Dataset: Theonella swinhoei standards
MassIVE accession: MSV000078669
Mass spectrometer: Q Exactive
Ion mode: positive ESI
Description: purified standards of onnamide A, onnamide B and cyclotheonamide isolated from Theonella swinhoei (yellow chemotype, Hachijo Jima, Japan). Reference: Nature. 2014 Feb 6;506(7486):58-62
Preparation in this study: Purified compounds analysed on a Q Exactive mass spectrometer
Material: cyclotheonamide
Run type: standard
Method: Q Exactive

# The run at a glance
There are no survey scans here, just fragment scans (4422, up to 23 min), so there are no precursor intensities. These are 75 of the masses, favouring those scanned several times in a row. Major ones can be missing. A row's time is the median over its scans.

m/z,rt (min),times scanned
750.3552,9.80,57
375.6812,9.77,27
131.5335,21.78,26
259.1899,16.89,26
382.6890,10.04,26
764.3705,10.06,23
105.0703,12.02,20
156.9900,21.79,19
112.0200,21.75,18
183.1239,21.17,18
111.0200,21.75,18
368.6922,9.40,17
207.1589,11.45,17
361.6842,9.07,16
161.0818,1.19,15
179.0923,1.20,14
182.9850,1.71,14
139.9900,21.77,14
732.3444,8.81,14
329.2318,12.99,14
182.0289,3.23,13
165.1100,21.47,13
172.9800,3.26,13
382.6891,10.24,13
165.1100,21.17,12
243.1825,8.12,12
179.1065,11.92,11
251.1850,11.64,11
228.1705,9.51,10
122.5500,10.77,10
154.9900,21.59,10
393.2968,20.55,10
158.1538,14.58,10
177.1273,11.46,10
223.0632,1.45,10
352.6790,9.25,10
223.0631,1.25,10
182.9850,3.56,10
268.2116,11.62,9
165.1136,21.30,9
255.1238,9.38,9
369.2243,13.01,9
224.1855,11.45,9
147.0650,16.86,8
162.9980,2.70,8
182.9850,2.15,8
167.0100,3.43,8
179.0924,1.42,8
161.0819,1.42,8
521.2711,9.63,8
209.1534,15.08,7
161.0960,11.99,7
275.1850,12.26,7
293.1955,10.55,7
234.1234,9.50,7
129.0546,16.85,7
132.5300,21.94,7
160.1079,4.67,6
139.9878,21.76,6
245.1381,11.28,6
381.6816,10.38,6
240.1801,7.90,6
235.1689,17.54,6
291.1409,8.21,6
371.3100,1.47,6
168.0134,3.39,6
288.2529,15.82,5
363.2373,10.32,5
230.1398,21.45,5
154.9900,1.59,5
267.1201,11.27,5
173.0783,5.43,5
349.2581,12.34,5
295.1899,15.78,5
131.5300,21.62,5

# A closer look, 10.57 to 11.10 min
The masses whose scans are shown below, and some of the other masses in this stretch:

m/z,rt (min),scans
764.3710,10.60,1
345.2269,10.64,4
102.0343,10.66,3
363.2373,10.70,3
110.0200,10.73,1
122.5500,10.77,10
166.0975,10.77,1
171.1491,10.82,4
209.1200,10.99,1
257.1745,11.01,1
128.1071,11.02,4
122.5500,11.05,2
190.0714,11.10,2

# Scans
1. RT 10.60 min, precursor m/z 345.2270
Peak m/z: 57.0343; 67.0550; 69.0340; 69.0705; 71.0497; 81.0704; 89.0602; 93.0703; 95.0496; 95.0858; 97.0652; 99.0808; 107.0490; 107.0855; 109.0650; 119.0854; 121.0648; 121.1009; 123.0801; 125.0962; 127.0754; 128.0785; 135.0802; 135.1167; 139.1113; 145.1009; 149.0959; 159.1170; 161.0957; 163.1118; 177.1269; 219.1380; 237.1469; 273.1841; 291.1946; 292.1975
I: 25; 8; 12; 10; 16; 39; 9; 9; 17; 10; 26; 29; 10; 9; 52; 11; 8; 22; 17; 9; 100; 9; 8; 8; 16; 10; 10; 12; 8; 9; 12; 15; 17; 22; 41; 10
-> Ion C18H33O6+, likely [M+H]+ of C18H32O6; structure open. Confidence 0.90.
Fragment ions: 177.1269 = C12H17O+; 163.1118 = C11H15O+; 161.0957 = C11H13O+; 159.1170 = C12H15+; 149.0959 = C10H13O+; 145.1009 = C11H13+; 139.1113 = C9H15O+; 135.1167 = C10H15+; 135.0802 = C9H11O+; 127.0754 = C7H11O2+; 125.0962 = C8H13O+; 123.0801 = C8H11O+; 121.1009 = C9H13+; 121.0648 = C8H9O+; 119.0854 = C9H11+; 109.0650 = C7H9O+; 107.0855 = C8H11+; 107.0490 = C7H7O+; 99.0808 = C6H11O+; 97.0652 = C6H9O+; 95.0858 = C7H11+; 95.0496 = C6H7O+; 93.0703 = C7H9+; 89.0602 = C4H9O2+; 81.0704 = C6H9+; 71.0497 = C4H7O+; 69.0705 = C5H9+; 69.0340 = C4H5O+; 67.0550 = C5H7+; 57.0343 = C3H5O+

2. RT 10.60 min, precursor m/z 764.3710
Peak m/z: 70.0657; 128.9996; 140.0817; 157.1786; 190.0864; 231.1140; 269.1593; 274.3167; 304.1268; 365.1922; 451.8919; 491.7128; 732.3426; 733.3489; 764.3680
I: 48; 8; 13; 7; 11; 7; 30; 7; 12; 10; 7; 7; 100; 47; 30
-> By mass alone: 140.0817 C6H10N3O+, 70.0657 C4H8N+. Commonly read as 70.0657 (proline immonium), though other structures fit. No formula scored well. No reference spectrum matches.

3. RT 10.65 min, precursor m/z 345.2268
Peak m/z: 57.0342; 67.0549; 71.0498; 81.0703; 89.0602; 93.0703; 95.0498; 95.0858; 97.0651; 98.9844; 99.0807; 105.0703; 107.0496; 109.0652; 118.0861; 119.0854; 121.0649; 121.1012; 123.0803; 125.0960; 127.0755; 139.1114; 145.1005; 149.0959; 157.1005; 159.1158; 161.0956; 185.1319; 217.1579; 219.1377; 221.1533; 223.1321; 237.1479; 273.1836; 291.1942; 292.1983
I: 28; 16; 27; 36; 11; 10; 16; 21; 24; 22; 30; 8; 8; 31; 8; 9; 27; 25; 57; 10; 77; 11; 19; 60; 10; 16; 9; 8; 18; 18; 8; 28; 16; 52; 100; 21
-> Ion C18H33O6+, likely [M+H]+ of C18H32O6; structure open. Confidence 0.94.
Fragment ions: 185.1319 = C14H17+; 161.0956 = C11H13O+; 149.0959 = C10H13O+; 139.1114 = C9H15O+; 127.0755 = C7H11O2+; 125.0960 = C8H13O+; 123.0803 = C8H11O+; 121.1012 = C9H13+; 121.0649 = C8H9O+; 119.0854 = C9H11+; 109.0652 = C7H9O+; 107.0496 = C7H7O+; 105.0703 = C8H9+; 99.0807 = C6H11O+; 97.0651 = C6H9O+; 95.0858 = C7H11+; 95.0498 = C6H7O+; 93.0703 = C7H9+; 89.0602 = C4H9O2+; 81.0703 = C6H9+; 71.0498 = C4H7O+; 67.0549 = C5H7+; 57.0342 = C3H5O+
Possible structures for C18H32O6 [M+H]+ (probability): delta14-9-PhytoF, CCC(O)C=CC(O)C1CC(O)C(CCCCCCCC(=O)O)O1 0.10; delta14-10-PhytoF, CCC(O)C=CC1OC(C(O)CCCCCCCC(=O)O)CC1O 0.05; FA 18:2+4O, CCC(O)C1CC(O)C(C=CC(O)CCCCCCCC(=O)O)O1 0.05; other 0.80

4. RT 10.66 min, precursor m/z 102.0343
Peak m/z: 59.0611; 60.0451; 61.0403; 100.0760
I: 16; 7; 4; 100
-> No formula scored well. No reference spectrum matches.

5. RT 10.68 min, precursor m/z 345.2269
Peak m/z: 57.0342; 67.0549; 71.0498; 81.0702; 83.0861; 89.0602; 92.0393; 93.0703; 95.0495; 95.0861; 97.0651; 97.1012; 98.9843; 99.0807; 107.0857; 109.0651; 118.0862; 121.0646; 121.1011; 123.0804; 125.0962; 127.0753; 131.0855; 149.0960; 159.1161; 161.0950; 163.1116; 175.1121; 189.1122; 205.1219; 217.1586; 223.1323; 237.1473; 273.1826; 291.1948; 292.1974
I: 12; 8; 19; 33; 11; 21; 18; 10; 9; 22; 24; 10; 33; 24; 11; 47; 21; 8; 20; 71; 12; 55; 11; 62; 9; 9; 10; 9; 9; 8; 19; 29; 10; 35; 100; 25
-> Ion C18H33O6+, likely [M+H]+ of C18H32O6; structure open. Confidence 0.94.
Fragment ions: 291.1948 = C18H27O3+; 217.1586 = C15H21O+; 189.1122 = C9H17O4+; 175.1121 = C12H15O+; 163.1116 = C11H15O+; 149.0960 = C10H13O+; 131.0855 = C10H11+; 127.0753 = C7H11O2+; 125.0962 = C8H13O+; 123.0804 = C8H11O+; 121.1011 = C9H13+; 121.0646 = C8H9O+; 109.0651 = C7H9O+; 107.0857 = C8H11+; 99.0807 = C6H11O+; 97.1012 = C7H13+; 97.0651 = C6H9O+; 95.0861 = C7H11+; 95.0495 = C6H7O+; 93.0703 = C7H9+; 89.0602 = C4H9O2+; 83.0861 = C6H11+; 81.0702 = C6H9+; 71.0498 = C4H7O+; 67.0549 = C5H7+; 57.0342 = C3H5O+
Possible structures for C18H32O6 [M+H]+ (probability): delta14-9-PhytoF, CCC(O)C=CC(O)C1CC(O)C(CCCCCCCC(=O)O)O1 0.10; delta14-10-PhytoF, CCC(O)C=CC1OC(C(O)CCCCCCCC(=O)O)CC1O 0.05; FA 18:2+4O, CCC(O)C1CC(O)C(C=CC(O)CCCCCCCC(=O)O)O1 0.05; other 0.80

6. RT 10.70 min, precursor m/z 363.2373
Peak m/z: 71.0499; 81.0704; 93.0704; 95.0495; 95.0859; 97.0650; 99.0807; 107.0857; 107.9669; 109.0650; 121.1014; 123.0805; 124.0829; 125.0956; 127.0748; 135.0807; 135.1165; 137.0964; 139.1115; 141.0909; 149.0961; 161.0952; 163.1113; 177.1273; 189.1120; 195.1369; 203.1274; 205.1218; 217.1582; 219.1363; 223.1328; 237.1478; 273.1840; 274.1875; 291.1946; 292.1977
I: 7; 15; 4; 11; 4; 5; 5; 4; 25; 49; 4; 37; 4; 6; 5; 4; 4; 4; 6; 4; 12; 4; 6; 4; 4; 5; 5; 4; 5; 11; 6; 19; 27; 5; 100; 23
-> Ion formula probably C18H35O7+. Another ion of the same compound would help confirm this.

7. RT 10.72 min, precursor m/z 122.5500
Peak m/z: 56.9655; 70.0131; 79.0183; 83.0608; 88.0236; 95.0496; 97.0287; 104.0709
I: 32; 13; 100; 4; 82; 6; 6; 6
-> No formula scored well. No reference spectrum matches.

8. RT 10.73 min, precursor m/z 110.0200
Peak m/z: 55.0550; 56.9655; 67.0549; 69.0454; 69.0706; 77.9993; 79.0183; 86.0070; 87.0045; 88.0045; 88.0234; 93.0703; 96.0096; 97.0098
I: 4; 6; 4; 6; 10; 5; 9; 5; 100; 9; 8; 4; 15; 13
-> No formula scored well. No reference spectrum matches.

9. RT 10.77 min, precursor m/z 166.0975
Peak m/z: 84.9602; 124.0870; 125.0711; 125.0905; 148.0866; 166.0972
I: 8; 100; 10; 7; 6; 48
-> Ion C8H12N3O+, likely [M+H]+ of C8H11N3O; structure open. Confidence 0.99. Class: Organonitrogen compounds.
Fragment ions: 166.0972 = C8H12N3O+ precursor; 148.0866 = C8H10N3+; 125.0711 = C6H9N2O+; 124.0870 = C6H10N3+
Possible structures for C8H11N3O [M+H]+ (probability): N-(4,6-dimethylpyrimidin-2-yl)acetamide, CC(=O)Nc1nc(C)cc(C)n1 0.05; N-(2,5-dimethylpyrimidin-4-yl)acetamide, CC(=O)Nc1nc(C)ncc1C (in silico) 0.05; other 0.90

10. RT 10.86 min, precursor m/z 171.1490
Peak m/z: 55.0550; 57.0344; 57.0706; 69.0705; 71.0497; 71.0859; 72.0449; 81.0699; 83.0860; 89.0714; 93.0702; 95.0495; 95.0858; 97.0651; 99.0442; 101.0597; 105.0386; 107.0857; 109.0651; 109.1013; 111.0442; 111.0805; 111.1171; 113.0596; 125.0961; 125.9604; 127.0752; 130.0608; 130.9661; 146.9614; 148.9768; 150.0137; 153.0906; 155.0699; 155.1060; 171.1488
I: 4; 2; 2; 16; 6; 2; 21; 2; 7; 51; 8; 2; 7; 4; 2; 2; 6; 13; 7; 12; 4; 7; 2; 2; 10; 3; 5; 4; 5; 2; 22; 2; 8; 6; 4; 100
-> Ion C9H19N2O+, likely [M+H]+ of C9H18N2O; structure open. Confidence 0.83.
Fragment ions: 171.1488 = C9H19N2O+ precursor; 125.0961 = C8H13O+; 111.0805 = C7H11O+; 109.1013 = C8H13+; 107.0857 = C8H11+; 97.0651 = C6H9O+; 95.0858 = C7H11+; 93.0702 = C7H9+; 89.0714 = C3H9N2O+; 83.0860 = C6H11+; 81.0699 = C6H9+; 72.0449 = C3H6NO+; 71.0497 = C4H7O+; 69.0705 = C5H9+; 55.0550 = C4H7+

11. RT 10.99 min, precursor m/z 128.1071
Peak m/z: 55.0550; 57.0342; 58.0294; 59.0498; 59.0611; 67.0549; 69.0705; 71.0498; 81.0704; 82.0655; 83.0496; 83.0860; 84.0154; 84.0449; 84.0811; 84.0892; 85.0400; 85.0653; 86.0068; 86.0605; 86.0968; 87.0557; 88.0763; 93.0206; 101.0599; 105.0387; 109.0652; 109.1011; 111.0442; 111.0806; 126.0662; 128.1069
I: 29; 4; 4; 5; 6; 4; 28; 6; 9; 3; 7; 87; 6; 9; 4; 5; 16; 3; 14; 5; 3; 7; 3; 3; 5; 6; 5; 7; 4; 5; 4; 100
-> Ion formula C7H14NO+; adduct and structure open. Confidence 0.99.
Fragment ions: 128.1069 = C7H14NO+ precursor; 111.0806 = C7H11O+; 86.0605 = C4H8NO+; 84.0811 = C5H10N+; 84.0449 = C4H6NO+; 83.0860 = C6H11+; 83.0496 = C5H7O+; 81.0704 = C6H9+; 71.0498 = C4H7O+; 69.0705 = C5H9+; 67.0549 = C5H7+; 59.0498 = C3H7O+; 58.0294 = C2H4NO+; 57.0342 = C3H5O+; 55.0550 = C4H7+

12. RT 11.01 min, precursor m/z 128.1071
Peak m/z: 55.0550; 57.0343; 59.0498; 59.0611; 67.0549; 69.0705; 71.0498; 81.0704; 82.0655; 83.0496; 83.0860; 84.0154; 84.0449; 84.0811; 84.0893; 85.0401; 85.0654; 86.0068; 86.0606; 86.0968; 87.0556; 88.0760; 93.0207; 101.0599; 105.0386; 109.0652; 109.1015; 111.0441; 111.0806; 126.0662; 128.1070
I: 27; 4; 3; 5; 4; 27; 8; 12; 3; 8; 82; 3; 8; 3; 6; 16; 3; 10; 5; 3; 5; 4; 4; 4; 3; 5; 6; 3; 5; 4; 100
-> Ion formula C7H14NO+; adduct and structure open. Confidence 0.99.
Fragment ions: 128.1070 = C7H14NO+ precursor; 111.0806 = C7H11O+; 88.0760 = C4H10NO+; 86.0606 = C4H8NO+; 84.0811 = C5H10N+; 84.0449 = C4H6NO+; 83.0860 = C6H11+; 83.0496 = C5H7O+; 81.0704 = C6H9+; 71.0498 = C4H7O+; 69.0705 = C5H9+; 67.0549 = C5H7+; 59.0498 = C3H7O+; 57.0343 = C3H5O+; 55.0550 = C4H7+

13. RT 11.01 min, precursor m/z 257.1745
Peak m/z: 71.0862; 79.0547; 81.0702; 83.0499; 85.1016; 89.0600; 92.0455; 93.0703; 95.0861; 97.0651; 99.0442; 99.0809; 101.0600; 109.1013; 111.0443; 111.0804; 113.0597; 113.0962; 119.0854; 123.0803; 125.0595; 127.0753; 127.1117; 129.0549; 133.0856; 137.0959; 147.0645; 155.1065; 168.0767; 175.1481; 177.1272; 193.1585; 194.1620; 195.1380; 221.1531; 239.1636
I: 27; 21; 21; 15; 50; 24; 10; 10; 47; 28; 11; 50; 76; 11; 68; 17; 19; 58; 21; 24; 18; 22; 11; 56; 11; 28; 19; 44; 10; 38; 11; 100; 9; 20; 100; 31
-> Ion formula C14H25O4+; adduct and structure open. Confidence 1.00.
Fragment ions: 239.1636 = C14H23O3+; 221.1531 = C14H21O2+; 195.1380 = C12H19O2+; 193.1585 = C13H21O+; 177.1272 = C12H17O+; 175.1481 = C13H19+; 155.1065 = C9H15O2+; 137.0959 = C9H13O+; 129.0549 = C6H9O3+; 127.1117 = C8H15O+; 127.0753 = C7H11O2+; 125.0595 = C7H9O2+; 123.0803 = C8H11O+; 119.0854 = C9H11+; 113.0962 = C7H13O+; 113.0597 = C6H9O2+; 111.0804 = C7H11O+; 111.0443 = C6H7O2+; 109.1013 = C8H13+; 101.0600 = C5H9O2+; 99.0809 = C6H11O+; 99.0442 = C5H7O2+; 97.0651 = C6H9O+; 95.0861 = C7H11+; 93.0703 = C7H9+; 85.1016 = C6H13+; 83.0499 = C5H7O+; 81.0702 = C6H9+; 79.0547 = C6H7+; 71.0862 = C5H11+

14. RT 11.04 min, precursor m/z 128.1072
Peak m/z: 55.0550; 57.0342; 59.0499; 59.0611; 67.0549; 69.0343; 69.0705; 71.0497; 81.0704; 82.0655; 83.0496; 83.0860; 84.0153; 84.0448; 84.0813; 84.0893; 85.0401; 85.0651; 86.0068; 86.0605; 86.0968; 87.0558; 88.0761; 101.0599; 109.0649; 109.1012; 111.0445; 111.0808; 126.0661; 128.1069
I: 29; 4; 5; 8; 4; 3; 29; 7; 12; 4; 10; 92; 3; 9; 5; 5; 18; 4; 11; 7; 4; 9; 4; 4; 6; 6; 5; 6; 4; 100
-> Ion formula C7H14NO+; adduct and structure open. Confidence 0.99.
Fragment ions: 128.1069 = C7H14NO+ precursor; 111.0808 = C7H11O+; 88.0761 = C4H10NO+; 86.0968 = C5H12N+; 86.0605 = C4H8NO+; 84.0813 = C5H10N+; 84.0448 = C4H6NO+; 83.0860 = C6H11+; 83.0496 = C5H7O+; 82.0655 = C5H8N+; 81.0704 = C6H9+; 71.0497 = C4H7O+; 69.0705 = C5H9+; 67.0549 = C5H7+; 59.0499 = C3H7O+; 57.0342 = C3H5O+; 55.0550 = C4H7+

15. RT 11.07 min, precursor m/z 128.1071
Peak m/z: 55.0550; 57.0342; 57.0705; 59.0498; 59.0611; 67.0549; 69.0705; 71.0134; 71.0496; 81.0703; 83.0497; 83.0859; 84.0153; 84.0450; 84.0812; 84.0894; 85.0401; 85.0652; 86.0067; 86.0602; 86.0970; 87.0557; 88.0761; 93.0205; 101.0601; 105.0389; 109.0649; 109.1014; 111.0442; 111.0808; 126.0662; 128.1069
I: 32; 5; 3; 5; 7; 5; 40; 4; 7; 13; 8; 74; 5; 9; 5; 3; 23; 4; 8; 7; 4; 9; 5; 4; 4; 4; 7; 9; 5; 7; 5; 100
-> Ion formula C7H14NO+; adduct and structure open. Confidence 0.99.
Fragment ions: 128.1069 = C7H14NO+ precursor; 111.0808 = C7H11O+; 88.0761 = C4H10NO+; 86.0970 = C5H12N+; 86.0602 = C4H8NO+; 85.0652 = C5H9O+; 84.0812 = C5H10N+; 84.0450 = C4H6NO+; 83.0859 = C6H11+; 83.0497 = C5H7O+; 81.0703 = C6H9+; 71.0496 = C4H7O+; 69.0705 = C5H9+; 67.0549 = C5H7+; 59.0498 = C3H7O+; 57.0705 = C4H9+; 57.0342 = C3H5O+; 55.0550 = C4H7+

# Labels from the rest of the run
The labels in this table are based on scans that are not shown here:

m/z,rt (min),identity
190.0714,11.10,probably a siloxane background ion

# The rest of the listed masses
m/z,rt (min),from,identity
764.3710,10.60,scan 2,unlabelled
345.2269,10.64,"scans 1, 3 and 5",probably C18H32O6 [M+H]+
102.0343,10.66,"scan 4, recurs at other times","unlabelled (perhaps background, or a peak's tail)"
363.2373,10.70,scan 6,tentatively C18H35O7+
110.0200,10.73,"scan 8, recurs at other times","unlabelled (perhaps background, or a peak's tail)"
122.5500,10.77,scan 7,unlabelled
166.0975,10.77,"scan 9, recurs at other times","probably C8H11N3O [M+H]+ (perhaps background, or a peak's tail)"
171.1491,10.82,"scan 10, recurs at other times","probably C9H18N2O [M+H]+ (perhaps background, or a peak's tail)"
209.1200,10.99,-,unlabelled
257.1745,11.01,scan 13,C14H25O4+
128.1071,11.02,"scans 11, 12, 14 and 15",C7H14NO+
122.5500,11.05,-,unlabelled